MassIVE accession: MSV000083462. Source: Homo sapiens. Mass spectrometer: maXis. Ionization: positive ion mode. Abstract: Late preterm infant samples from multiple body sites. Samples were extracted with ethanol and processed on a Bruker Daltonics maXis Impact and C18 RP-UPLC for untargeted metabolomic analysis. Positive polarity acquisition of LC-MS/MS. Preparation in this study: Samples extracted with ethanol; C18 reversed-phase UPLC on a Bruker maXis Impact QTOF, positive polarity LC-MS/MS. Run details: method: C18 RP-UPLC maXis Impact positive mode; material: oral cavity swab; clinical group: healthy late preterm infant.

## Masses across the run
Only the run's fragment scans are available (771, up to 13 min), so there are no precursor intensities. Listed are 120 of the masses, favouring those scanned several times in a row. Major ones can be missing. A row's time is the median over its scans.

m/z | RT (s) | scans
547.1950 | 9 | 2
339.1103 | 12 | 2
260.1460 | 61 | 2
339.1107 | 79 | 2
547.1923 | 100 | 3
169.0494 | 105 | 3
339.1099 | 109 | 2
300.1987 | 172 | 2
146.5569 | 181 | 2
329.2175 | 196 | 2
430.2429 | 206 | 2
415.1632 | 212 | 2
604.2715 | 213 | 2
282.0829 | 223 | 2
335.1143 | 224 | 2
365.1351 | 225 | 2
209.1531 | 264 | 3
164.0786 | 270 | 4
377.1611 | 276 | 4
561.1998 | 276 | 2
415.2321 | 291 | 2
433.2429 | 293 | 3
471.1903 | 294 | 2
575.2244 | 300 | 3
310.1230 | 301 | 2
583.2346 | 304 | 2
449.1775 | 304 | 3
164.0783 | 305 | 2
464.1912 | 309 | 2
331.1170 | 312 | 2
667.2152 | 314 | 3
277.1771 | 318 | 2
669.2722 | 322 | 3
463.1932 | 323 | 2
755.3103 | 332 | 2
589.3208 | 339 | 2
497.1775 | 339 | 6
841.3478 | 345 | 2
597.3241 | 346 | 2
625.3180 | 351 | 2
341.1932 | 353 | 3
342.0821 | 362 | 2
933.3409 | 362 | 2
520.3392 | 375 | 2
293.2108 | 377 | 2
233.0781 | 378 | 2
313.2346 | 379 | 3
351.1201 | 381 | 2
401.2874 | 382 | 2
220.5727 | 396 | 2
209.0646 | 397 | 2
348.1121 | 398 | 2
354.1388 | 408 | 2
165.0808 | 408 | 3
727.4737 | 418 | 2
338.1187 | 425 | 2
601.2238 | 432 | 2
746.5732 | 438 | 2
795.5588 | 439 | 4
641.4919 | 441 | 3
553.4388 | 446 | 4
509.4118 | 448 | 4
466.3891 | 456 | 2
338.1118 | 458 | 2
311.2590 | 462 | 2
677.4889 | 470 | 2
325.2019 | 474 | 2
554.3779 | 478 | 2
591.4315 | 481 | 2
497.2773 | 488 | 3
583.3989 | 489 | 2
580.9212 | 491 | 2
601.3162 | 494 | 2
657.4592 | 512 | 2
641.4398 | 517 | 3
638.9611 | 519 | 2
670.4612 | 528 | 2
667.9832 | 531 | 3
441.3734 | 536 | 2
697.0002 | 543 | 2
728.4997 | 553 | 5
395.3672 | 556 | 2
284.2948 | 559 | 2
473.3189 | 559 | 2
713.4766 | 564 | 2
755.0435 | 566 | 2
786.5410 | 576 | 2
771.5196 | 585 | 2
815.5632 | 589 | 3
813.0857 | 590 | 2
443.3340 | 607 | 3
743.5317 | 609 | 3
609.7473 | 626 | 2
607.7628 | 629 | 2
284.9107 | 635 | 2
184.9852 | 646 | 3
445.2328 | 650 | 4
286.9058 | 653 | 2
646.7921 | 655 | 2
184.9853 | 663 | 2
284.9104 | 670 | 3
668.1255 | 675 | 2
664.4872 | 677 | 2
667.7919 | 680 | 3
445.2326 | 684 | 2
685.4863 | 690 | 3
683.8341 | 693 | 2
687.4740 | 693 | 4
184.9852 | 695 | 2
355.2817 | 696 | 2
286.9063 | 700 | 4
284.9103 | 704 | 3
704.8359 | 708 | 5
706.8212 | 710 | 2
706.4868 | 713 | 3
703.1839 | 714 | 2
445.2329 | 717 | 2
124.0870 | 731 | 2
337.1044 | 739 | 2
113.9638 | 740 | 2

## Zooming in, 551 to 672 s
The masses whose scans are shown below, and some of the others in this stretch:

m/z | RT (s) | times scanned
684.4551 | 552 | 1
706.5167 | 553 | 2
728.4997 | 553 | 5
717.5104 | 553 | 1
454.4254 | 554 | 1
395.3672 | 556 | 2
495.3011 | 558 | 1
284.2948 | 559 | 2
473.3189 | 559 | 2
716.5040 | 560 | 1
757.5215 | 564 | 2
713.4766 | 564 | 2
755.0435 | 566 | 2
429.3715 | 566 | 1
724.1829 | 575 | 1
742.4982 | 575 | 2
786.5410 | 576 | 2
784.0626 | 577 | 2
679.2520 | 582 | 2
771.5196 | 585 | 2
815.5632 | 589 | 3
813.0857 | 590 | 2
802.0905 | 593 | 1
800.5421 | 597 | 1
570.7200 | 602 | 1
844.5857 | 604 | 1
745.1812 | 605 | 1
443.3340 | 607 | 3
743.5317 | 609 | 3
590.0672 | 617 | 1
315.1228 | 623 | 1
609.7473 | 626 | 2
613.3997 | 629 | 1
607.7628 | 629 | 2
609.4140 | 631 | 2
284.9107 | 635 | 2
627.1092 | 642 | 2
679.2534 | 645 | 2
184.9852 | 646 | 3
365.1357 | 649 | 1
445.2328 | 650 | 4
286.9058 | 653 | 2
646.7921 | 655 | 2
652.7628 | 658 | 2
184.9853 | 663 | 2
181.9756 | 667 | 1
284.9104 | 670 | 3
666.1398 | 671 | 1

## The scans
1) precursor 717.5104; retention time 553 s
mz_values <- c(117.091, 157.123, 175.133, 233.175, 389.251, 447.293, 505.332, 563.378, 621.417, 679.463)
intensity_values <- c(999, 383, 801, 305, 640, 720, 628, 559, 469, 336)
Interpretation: Formula candidates: C39H74O9P+ 0.26; C46H69O6+ 0.16.

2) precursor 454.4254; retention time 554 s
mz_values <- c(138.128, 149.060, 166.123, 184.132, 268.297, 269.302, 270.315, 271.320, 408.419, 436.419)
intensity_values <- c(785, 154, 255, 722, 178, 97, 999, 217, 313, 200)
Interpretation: Tentatively 10-(octadecylamino)-10-oxodecanoic acid, CCCCCCCCCCCCCCCCCCNC(=O)CCCCCCCCC(=O)O or a related isomer (C28H55NO3, [M+H]+). Likely class: Fatty Acyls.
Peak assignments:
- 436.419 = C28H54NO2+ (loss of H2O)
- 408.419 = C27H54NO+ (loss of CH2O2)
- 270.315 = C18H40N+
- 184.132 = C10H18NO2+
- 166.123 = C10H16NO+
- 138.128 = C9H16N+

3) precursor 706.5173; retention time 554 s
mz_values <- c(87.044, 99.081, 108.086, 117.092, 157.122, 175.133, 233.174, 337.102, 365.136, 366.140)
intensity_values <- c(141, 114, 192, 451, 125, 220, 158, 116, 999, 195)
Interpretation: Best ion formula, uncertain: C41H73NO6P+. This ion alone may not settle the call.

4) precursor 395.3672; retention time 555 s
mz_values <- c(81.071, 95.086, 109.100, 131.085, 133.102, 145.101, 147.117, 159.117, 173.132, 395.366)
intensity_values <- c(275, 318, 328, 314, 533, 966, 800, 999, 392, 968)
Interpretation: C29H47+; most likely C29H50O2 as [M+H-2H2O]+. No structure assigned.
Peak assignments:
- 395.366 = C29H47+ precursor
- 173.132 = C13H17+
- 159.117 = C12H15+
- 147.117 = C11H15+
- 145.101 = C11H13+
- 133.102 = C10H13+
- 131.085 = C10H11+
- 109.100 = C8H13+
- 95.086 = C7H11+
- 81.071 = C6H9+

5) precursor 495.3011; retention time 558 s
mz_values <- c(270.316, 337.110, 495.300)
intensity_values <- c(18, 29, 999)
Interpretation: The ion is C29H45NaO3P+. This ion alone may not settle the call.

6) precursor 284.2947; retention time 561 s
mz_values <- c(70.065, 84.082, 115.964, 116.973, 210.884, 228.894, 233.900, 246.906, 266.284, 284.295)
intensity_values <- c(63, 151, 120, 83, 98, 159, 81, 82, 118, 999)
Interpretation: C18H38NO+; most likely C18H37NO as [M+H]+. No structure assigned.

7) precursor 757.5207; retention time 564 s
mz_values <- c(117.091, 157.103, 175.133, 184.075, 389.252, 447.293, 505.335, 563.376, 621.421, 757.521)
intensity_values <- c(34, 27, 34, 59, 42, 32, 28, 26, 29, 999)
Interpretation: Best ion formula, uncertain: C42H75N2NaO6P+. This ion alone may not settle the call.
Peak assignments:
- 757.521 = C42H75N2NaO6P+ precursor
- 175.133 = C9H19O3+
- 157.103 = C12H13+
- 117.091 = C6H13O2+

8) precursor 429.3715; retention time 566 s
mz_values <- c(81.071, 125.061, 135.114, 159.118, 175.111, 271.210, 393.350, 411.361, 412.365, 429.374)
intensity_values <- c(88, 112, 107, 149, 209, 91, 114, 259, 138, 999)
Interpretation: C29H49O2+; most likely C29H48O2 as [M+H]+. No structure assigned. Likely class: Steroids and steroid derivatives.
Possible structures for C29H48O2 [M+H]+ (probability):
- 0.23 CCC(CCC(C)C1CCC2C3C(=O)C=C4CC(O)CCC4(C)C3CCC12C)C(C)C
- 0.10 6alpha-hydroxystigmast-4-en-3-one, CCC(CCC(C)C1CCC2C3CC(O)C4=CC(=O)CCC4(C)C3CCC12C)C(C)C
- 0.05 CCC(CCC(C)C1CCC2C3C(C=O)=C4CC(O)CCC4(C)C3CCC12C)C(C)C
- 0.62 none of these
Peak assignments:
- 429.374 = C29H49O2+ precursor
- 411.361 = C29H47O+ (loss of H2O)
- 393.350 = C29H45+ (loss of 2 H2O)
- 175.111 = C12H15O+
- 159.118 = C12H15+
- 125.061 = C7H9O2+
- 81.071 = C6H9+

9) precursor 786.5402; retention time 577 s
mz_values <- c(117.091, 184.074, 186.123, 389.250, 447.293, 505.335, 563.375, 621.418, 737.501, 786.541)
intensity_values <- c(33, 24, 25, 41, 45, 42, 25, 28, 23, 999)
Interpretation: Probably PC O-36:6, C44H78NO7P, as [M+Na]+. This ion alone may not settle the call.
Peak assignments:
- 786.541 = C44H78NNaO7P+ precursor
- 117.091 = C6H13O2+

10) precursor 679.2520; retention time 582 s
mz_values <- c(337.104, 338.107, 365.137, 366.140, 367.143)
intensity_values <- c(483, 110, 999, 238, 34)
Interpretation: Formula candidates: C40H39O10+ 0.12.

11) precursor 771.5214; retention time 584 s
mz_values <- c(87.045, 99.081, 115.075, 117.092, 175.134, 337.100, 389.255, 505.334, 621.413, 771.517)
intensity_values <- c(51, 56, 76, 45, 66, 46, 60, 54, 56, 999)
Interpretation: Low-mass fragments fit 87.045 C4H7O2+.

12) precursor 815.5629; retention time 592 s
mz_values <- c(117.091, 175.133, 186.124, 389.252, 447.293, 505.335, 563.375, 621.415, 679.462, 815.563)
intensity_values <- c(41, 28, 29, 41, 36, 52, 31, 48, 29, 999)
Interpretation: Best ion formula, uncertain: C46H81NaO8P+. This ion alone may not settle the call.
Peak assignments:
- 815.563 = C46H81NaO8P+ precursor
- 175.133 = C9H19O3+
- 117.091 = C6H13O2+

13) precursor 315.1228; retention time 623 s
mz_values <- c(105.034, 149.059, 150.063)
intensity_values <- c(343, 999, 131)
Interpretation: [M+H]+ of C18H18O5; probably Diethylene glycol dibenzoate, O=C(OCCOCCOC(=O)c1ccccc1)c1ccccc1 or a near isomer.
Possible structures for C18H18O5 [M+H]+ (probability):
- 0.42 Diethylene glycol dibenzoate, O=C(OCCOCCOC(=O)c1ccccc1)c1ccccc1
- 0.58 none of these
Peak assignments:
- 149.059 = C9H9O2+
- 105.034 = C7H5O+

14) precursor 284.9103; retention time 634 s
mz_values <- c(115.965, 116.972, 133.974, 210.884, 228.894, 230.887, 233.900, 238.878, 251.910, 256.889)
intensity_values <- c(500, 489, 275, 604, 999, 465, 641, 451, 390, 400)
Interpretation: Reads as inorganic or metal-containing ion.

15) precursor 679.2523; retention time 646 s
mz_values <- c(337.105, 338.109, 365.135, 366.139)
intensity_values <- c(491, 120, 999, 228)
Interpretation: Formula candidates: C40H39O10+ 0.20.

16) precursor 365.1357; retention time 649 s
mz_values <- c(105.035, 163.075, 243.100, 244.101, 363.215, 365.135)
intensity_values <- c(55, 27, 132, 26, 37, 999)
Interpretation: The ion is C20H22NaO5+. A better scan would help confirm this.
Peak assignments:
- 365.135 = C20H22NaO5+ precursor
- 105.035 = C7H5O+

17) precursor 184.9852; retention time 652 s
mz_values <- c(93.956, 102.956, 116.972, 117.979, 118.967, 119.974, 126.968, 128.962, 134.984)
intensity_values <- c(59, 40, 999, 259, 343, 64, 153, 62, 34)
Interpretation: Reads as inorganic or metal-containing ion.

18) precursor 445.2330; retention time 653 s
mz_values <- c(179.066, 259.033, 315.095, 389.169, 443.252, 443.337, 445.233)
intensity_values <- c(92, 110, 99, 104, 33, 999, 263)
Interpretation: The ion is C20H39NaO7P+. This ion alone may not settle the call. Some main peaks are unassigned, so the spectrum may be mixed.

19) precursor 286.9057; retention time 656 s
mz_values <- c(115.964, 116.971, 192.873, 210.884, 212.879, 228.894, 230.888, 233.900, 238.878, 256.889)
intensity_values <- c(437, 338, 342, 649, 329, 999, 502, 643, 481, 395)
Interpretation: Reads as inorganic or metal-containing ion.

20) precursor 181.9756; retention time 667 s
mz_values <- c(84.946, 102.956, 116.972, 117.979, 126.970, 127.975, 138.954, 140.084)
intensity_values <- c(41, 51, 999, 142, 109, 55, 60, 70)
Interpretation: Reads as inorganic or metal-containing ion.

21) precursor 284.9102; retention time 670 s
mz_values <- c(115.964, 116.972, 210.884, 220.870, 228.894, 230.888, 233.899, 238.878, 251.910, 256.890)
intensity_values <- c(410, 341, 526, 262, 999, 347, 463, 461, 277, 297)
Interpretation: Reads as inorganic or metal-containing ion.

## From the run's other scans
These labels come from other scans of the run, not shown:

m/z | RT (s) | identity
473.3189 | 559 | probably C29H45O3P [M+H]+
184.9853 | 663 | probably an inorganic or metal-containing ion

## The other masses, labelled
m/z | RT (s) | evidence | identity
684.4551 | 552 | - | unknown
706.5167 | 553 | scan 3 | tentatively C41H73NO6P+
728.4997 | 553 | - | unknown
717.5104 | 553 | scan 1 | unknown
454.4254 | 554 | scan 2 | tentatively 10-(octadecylamino)-10-oxodecanoic acid or an isomer, C28H55NO3 [M+H]+, usually a lab contaminant
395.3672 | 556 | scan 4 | probably C29H50O2 [M+H-2H2O]+
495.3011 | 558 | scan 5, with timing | probably [M+Na]+ of the molecule that gives 473.3189 (C29H45O3P)
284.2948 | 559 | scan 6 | probably C18H37NO [M+H]+
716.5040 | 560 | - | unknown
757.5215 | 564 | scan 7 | tentatively C42H75N2NaO6P+
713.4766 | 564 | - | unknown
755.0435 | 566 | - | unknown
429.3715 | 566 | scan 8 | probably C29H48O2 [M+H]+
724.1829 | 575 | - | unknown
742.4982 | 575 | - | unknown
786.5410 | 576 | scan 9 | likely PC O-36:6, C44H78NO7P [M+Na]+
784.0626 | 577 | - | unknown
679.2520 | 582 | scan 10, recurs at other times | unknown (perhaps background, or a peak's tail)
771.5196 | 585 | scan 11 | unknown
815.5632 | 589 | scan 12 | tentatively C46H81NaO8P+
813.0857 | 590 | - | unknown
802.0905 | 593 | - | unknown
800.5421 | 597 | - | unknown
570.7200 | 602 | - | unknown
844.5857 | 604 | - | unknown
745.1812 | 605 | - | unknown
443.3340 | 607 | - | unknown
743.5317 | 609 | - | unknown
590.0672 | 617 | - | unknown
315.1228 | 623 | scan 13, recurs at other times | likely Diethylene glycol dibenzoate or an isomer, C18H18O5 [M+H]+, usually a lab contaminant (perhaps background, or a peak's tail)
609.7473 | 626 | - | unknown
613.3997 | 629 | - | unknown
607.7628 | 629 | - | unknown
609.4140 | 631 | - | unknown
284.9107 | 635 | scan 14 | probably an inorganic or metal-containing ion
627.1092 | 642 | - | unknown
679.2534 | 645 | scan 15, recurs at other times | unknown (perhaps background, or a peak's tail)
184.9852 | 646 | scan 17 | probably an inorganic or metal-containing ion
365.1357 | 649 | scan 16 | probably C20H22NaO5+
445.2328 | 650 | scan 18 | probably C20H39NaO7P+ (the spectrum may be mixed)
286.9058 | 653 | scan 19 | probably an inorganic or metal-containing ion
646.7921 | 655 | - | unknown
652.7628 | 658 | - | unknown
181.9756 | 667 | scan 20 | probably an inorganic or metal-containing ion
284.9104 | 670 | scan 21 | probably an inorganic or metal-containing ion
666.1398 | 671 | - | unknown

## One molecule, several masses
- At 559 s, 2 masses probably come from one molecule, C29H45O3P: 473.3189 [M+H]+ and 495.3011 [M+Na]+.